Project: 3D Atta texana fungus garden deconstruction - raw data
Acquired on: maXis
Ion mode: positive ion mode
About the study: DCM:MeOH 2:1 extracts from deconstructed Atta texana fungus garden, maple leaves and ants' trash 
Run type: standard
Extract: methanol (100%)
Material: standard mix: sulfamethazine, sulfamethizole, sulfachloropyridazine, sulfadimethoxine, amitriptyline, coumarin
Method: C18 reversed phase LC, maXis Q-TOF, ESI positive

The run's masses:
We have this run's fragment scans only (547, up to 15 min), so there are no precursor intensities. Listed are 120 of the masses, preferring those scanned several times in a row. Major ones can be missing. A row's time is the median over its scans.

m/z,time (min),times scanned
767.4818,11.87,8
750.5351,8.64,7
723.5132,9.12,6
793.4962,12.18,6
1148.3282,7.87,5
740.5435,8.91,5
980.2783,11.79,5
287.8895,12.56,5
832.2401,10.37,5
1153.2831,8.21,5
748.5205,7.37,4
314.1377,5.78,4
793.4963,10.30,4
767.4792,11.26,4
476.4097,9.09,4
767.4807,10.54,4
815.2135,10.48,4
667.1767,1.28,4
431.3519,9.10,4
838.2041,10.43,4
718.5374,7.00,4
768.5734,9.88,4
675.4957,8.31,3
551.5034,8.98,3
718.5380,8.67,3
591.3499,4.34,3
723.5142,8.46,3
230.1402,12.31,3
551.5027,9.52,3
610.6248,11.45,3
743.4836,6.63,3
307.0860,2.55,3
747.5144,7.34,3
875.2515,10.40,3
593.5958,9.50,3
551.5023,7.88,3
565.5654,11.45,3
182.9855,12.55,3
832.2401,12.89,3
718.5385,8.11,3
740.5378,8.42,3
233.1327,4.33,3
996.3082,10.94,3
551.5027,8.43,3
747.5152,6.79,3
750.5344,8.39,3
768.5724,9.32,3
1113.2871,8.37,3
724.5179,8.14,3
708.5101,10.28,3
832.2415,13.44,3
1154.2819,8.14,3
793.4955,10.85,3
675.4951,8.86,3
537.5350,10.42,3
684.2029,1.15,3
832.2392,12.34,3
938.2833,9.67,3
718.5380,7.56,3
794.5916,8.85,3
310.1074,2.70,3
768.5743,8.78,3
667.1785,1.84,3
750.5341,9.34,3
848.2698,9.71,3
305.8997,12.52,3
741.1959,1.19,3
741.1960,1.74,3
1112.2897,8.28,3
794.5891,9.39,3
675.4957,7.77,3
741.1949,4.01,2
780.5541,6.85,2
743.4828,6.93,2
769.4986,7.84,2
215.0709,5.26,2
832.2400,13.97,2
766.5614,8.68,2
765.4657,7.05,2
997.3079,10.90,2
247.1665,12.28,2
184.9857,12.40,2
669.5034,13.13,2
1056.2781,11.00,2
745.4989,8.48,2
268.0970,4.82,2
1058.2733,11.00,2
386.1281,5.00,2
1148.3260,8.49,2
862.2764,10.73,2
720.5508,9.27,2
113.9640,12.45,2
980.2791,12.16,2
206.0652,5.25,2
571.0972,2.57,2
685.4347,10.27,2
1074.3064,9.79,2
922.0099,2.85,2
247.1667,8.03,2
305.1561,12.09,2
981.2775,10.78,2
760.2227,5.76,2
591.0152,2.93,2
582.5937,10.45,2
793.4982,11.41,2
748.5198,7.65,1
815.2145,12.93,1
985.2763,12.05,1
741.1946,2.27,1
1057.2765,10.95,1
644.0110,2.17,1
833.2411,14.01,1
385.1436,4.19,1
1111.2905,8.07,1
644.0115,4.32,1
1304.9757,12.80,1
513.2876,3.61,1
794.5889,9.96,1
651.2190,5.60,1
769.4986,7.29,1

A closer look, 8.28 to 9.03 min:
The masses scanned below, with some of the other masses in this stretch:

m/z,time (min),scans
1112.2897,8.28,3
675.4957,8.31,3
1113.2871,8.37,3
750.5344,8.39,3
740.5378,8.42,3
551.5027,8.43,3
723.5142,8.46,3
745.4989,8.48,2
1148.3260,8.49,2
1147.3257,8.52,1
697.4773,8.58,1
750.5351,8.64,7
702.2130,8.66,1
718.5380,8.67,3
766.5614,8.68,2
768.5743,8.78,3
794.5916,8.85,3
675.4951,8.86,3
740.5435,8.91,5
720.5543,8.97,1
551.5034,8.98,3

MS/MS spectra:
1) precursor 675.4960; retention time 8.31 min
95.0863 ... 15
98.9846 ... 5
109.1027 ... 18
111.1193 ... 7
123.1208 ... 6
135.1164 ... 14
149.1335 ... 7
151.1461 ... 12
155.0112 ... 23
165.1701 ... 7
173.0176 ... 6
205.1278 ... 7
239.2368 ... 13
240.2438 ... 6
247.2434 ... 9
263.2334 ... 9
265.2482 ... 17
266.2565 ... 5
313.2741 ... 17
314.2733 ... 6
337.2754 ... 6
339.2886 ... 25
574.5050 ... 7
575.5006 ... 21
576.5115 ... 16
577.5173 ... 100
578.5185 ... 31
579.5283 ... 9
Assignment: Mass differences fit H3PO4 to 577.5173. By mass alone: 135.1164 C10H15+. No formula scored well. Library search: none.

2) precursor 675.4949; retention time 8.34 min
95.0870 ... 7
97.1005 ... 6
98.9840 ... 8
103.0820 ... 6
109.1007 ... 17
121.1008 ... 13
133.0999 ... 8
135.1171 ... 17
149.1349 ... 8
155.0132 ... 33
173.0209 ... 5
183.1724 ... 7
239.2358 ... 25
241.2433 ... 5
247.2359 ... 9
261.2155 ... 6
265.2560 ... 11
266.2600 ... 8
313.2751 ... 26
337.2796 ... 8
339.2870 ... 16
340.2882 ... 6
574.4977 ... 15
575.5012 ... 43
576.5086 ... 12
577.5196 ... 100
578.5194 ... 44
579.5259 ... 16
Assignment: Likely formula C37H71O8P ([M+H]+, ion C37H72O8P+). Likely class: Glycerophospholipids.
Fragment ions: 97.1005 = C7H13+ | 98.9840 = H4O4P+ | 109.1007 = C8H13+ | 121.1008 = C9H13+ | 135.1171 = C10H15+ | 173.0209 = C3H10O6P+ | 239.2358 = C16H31O+ | 313.2751 = C19H37O3+ | 574.4977 = C37H66O4+• | 575.5012 = C37H67O4+ | 576.5086 = C37H68O4+• | 577.5196 = C37H69O4+ (H3PO4 lost)

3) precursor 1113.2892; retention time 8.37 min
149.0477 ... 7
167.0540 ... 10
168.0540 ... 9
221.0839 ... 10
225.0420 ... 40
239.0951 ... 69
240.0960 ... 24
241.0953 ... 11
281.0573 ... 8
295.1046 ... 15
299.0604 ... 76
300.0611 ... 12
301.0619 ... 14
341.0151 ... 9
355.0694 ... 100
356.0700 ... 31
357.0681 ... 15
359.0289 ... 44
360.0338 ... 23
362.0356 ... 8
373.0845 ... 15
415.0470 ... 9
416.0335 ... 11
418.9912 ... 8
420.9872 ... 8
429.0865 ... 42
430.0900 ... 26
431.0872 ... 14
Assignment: Likely siloxane background ion.

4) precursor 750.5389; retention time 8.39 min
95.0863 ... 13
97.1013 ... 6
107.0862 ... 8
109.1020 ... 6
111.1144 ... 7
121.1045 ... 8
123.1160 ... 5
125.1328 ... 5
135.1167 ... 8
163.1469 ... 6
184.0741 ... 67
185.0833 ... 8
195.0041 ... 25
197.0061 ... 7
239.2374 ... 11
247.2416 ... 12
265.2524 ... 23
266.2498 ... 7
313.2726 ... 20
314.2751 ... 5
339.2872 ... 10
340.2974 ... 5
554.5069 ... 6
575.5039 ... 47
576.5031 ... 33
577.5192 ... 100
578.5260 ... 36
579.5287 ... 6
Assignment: Precursor ion composition C43H77NO7P+; no structure assigned.
Fragment ions: 95.0863 = C7H11+ | 97.1013 = C7H13+ | 107.0862 = C8H11+ | 109.1020 = C8H13+ | 123.1160 = C9H15+ | 125.1328 = C9H17+ | 135.1167 = C10H15+ | 184.0741 = C5H15NO4P+ | 195.0041 = C5H8O6P+ | 239.2374 = C16H31O+ | 247.2416 = C18H31+ | 265.2524 = C18H33O+ | 313.2726 = C19H37O3+ | 575.5039 = C37H67O4+ | 577.5192 = C37H69O4+

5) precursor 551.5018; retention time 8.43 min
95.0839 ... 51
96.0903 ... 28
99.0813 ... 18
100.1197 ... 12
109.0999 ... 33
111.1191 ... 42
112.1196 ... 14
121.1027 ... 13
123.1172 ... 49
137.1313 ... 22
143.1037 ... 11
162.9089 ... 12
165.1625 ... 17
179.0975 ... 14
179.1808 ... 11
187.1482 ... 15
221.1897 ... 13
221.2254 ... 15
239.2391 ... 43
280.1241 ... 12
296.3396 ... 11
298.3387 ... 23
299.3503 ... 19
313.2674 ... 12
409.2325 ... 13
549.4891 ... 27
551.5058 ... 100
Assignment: Best ion formula, uncertain: C35H67O4+.

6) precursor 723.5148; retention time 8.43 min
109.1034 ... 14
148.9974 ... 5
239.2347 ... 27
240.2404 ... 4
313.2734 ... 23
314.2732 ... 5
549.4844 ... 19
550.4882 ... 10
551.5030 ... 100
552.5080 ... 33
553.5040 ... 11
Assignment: Likely formula C38H75O10P ([M+H]+, ion C38H76O10P+). Likely class: Glycerophospholipids.
Fragment ions: 313.2734 = C19H37O3+ | 549.4844 = C35H65O4+ | 551.5030 = C35H67O4+

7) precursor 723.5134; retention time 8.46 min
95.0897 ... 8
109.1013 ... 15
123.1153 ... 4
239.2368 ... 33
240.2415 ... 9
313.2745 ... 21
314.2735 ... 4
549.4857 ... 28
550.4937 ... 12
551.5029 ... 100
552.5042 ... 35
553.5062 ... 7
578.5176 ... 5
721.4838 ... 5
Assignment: Likely formula C38H75O10P ([M+H]+, ion C38H76O10P+). Likely class: Glycerophospholipids.
Fragment ions: 109.1013 = C8H13+ | 239.2368 = C16H31O+ | 313.2745 = C19H37O3+ | 549.4857 = C35H65O4+ | 551.5029 = C35H67O4+

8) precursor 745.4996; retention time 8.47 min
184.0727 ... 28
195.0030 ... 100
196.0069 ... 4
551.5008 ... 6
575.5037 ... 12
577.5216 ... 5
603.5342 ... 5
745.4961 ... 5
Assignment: Elutes with scan 6, and together they fit one molecule, C38H75O10P, as [M+H]+ there and [M+Na]+ here. Level 3: C38H75O10P | [M+Na]+ | PG 32:0 or isomer. Sum composition; the individual chains are not resolved. (phosphatidylglycerol (or its isomer BMP)).
Fragment ions: 195.0030 = C3H9NaO6P+ | 575.5037 = C37H67O4+ | 745.4961 = C38H75NaO10P+ precursor

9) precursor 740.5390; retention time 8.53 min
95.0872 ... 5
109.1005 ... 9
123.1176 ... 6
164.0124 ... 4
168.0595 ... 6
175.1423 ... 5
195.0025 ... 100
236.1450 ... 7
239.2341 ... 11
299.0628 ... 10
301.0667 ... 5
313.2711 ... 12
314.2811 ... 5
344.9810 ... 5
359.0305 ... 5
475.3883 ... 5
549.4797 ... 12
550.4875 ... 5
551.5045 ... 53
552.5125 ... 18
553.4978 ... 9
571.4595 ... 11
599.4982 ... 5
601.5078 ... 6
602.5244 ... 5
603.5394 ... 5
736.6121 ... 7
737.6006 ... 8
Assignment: Appears at about the same time as scan 6, and the two masses fit one molecule, C38H75O10P, as [M+H]+ there and [M+NH4]+ here. Level 3: PG 32:0 | C38H75O10P | [M+NH4]+. Sum composition; the individual chains are not resolved.
Fragment ions: 109.1005 = C8H13+ | 123.1176 = C9H15+ | 301.0667 = C9H18O9P+ | 475.3883 = C27H56O4P+ | 551.5045 = C35H67O4+ | 571.4595 = C36H61NO4+• | 602.5244 = C35H73NO4P+

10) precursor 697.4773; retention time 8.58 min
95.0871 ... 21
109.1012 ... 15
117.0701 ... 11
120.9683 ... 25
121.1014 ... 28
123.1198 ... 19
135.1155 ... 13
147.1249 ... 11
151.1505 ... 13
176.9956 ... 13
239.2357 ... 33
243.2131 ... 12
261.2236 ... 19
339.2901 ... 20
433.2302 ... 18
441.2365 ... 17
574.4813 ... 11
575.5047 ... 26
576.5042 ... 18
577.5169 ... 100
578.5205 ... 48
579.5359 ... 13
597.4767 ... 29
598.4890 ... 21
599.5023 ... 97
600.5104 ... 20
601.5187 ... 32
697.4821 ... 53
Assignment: Mass differences fit H3PO4 to 599.5023. By mass alone: 121.1014 C9H13+, 117.0701 C9H9+, 109.1012 C8H13+. No formula scored well. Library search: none.

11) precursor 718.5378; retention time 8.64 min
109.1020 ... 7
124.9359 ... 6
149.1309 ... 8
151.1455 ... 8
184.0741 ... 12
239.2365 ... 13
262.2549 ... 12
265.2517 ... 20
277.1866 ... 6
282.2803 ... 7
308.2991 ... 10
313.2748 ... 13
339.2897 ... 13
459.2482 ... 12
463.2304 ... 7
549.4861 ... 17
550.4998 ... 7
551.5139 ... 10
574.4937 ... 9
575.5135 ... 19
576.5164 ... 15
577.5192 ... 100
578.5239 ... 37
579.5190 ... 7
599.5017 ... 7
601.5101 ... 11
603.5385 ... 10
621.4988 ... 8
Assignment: Composition C39H77NO8P+; not identified further. Likely class: Glycerophospholipids.
Fragment ions: 109.1020 = C8H13+ | 184.0741 = C5H15NO4P+ | 239.2365 = C16H31O+ | 265.2517 = C18H33O+ | 282.2803 = C18H36NO+ | 313.2748 = C19H37O3+ | 339.2897 = C21H39O3+ | 549.4861 = C35H65O4+ | 550.4998 = C38H64NO+ | 574.4937 = C33H69NO4P+ | 575.5135 = C34H72O4P+ | 577.5192 = C37H69O4+ | 621.4988 = C38H70O4P+

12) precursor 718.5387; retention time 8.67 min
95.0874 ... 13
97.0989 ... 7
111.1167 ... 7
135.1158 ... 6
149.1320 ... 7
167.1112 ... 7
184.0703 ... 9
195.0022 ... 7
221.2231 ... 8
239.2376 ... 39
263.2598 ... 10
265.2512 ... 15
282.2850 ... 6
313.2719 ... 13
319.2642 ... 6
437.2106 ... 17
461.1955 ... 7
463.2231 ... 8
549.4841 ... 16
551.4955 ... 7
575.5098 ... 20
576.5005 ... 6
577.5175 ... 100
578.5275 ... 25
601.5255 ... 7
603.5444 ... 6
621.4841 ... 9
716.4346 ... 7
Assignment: Composition C39H77NO8P+; not identified further. Likely class: Glycerophospholipids.
Fragment ions: 111.1167 = C8H15+ | 135.1158 = C10H15+ | 149.1320 = C11H17+ | 239.2376 = C16H31O+ | 265.2512 = C18H33O+ | 313.2719 = C19H37O3+ | 319.2642 = C21H35O2+ | 576.5005 = C36H66NO4+ | 577.5175 = C37H69O4+ | 578.5275 = C33H73NO4P+ | 603.5444 = C36H76O4P+ | 621.4841 = C34H70O7P+ (C5H7NO lost)

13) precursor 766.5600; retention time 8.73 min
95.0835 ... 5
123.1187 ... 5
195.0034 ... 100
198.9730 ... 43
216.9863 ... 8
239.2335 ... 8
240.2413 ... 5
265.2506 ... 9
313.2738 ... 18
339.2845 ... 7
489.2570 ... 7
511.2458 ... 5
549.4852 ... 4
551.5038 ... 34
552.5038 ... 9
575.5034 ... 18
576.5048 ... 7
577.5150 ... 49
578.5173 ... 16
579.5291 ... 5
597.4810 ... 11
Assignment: PG 34:1, C40H77O10P, [M+NH4]+; phosphatidylglycerol (or its isomer BMP) by its class-specific fragments. Only the total of carbons and double bonds is known.
Fragment ions: 313.2738 = C19H37O3+ | 549.4852 = C35H65O4+ | 551.5038 = C35H67O4+ | 575.5034 = C37H67O4+

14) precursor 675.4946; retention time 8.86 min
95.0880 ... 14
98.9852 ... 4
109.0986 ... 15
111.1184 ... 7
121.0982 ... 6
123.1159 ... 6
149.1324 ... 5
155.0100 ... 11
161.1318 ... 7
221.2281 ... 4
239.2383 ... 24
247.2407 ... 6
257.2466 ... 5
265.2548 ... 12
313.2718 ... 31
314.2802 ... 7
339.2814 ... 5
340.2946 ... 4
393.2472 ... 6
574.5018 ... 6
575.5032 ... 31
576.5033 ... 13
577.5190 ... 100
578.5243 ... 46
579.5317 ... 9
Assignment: Likely formula C37H71O8P ([M+H]+, ion C37H72O8P+). Likely class: Glycerophospholipids.
Fragment ions: 123.1159 = C9H15+ | 149.1324 = C11H17+ | 155.0100 = C3H8O5P+ | 161.1318 = C12H17+ | 247.2407 = C18H31+ | 257.2466 = C16H33O2+ | 313.2718 = C19H37O3+ | 575.5032 = C37H67O4+ | 577.5190 = C37H69O4+ (H3PO4 lost) | 579.5317 = C37H71O4+ (HO4P lost)

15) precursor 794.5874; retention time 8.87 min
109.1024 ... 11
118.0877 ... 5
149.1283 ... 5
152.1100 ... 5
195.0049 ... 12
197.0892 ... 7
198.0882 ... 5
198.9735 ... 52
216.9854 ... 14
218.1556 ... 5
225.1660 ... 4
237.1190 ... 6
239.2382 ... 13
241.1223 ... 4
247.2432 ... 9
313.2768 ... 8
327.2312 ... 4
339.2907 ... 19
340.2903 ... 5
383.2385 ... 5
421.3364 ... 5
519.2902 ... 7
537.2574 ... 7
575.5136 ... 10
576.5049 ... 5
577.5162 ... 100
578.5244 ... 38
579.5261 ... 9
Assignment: Best ion formula, uncertain: C42H85NO10P+.
Fragment ions: 195.0049 = C5H8O6P+ | 198.0882 = C6H17NO4P+ | 241.1223 = C16H17O2+ | 327.2312 = C22H31O2+ | 339.2907 = C21H39O3+ | 383.2385 = C28H31O+ | 575.5136 = C34H72O4P+ | 577.5162 = C37H69O4+ | 578.5244 = C33H73NO4P+

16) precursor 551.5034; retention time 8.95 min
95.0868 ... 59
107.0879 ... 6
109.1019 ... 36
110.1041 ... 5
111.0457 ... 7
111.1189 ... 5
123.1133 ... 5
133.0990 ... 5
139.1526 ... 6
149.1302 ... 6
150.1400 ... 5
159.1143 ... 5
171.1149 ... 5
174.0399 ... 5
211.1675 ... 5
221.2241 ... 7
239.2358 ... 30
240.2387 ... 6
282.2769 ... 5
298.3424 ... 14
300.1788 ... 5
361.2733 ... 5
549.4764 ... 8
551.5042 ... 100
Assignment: Best ion formula, uncertain: C35H67O4+.

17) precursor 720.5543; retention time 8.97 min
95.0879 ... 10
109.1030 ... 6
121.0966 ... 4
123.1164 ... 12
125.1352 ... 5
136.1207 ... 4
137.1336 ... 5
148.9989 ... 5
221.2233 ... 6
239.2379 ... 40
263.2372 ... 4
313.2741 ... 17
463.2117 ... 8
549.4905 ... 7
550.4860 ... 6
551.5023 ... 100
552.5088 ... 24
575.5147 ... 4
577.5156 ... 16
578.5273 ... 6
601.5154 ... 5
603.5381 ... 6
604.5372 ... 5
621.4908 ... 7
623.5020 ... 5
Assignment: Likely formula C39H75O8P ([M+NH4]+, ion C39H79NO8P+). Likely class: Glycerophospholipids.
Fragment ions: 123.1164 = C9H15+ | 148.9989 = C4H6O4P+ | 239.2379 = C16H31O+ | 263.2372 = C18H31O+ | 313.2741 = C19H37O3+ | 551.5023 = C35H67O4+ | 575.5147 = C34H72O4P+ | 577.5156 = C37H69O4+ | 578.5273 = C33H73NO4P+ | 623.5020 = C34H72O7P+ (C5H7NO lost)
Possible structures for C39H75O8P [M+NH4]+ (probability): 1-palmitoyl-2-oleoyl-glycero-3-phosphoethanol, CCCCCCCCC=CCCCCCCCC(=O)OC(COC(=O)CCCCCCCCCCCCCCC)COP(=O)(O)OCC 0.06 | something else 0.94

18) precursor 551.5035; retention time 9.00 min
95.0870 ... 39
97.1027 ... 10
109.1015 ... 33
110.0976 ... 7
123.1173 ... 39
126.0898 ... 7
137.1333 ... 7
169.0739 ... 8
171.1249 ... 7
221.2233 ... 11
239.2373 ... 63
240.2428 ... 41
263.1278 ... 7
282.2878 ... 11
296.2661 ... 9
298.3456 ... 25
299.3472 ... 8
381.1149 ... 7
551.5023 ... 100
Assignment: Composition C35H67O4+; not identified further.

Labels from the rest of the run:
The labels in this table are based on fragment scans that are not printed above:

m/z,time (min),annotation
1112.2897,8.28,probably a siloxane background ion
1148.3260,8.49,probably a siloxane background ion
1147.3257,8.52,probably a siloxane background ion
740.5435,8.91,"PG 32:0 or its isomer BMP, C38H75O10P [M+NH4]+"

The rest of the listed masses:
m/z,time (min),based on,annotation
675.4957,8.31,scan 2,probably C37H71O8P [M+H]+
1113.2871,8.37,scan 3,probably a siloxane background ion
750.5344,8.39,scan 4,C43H77NO7P+
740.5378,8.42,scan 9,"PG 32:0 or its isomer BMP, C38H75O10P [M+NH4]+"
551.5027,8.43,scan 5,tentatively C35H67O4+
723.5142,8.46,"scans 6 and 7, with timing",probably [M+H]+ of the molecule that gives 740.5378 (PG 32:0 or its isomer BMP)
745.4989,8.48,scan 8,"tentatively PG 32:0 or an isomer, C38H75O10P [M+Na]+"
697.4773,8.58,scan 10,unknown
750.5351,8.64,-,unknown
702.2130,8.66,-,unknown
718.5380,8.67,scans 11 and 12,C39H77NO8P+
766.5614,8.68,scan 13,"PG 34:1 or its isomer BMP, C40H77O10P [M+NH4]+"
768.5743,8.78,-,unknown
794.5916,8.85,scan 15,tentatively C42H85NO10P+
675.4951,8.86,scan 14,probably C37H71O8P [M+H]+
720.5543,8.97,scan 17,probably C39H75O8P [M+NH4]+
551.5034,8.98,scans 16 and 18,tentatively C35H67O4+

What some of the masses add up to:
- At 8.42 min, 2 masses probably come from one molecule, PG 32:0 or its isomer BMP (C38H75O10P): 740.5378 [M+NH4]+ and 723.5142 [M+H]+.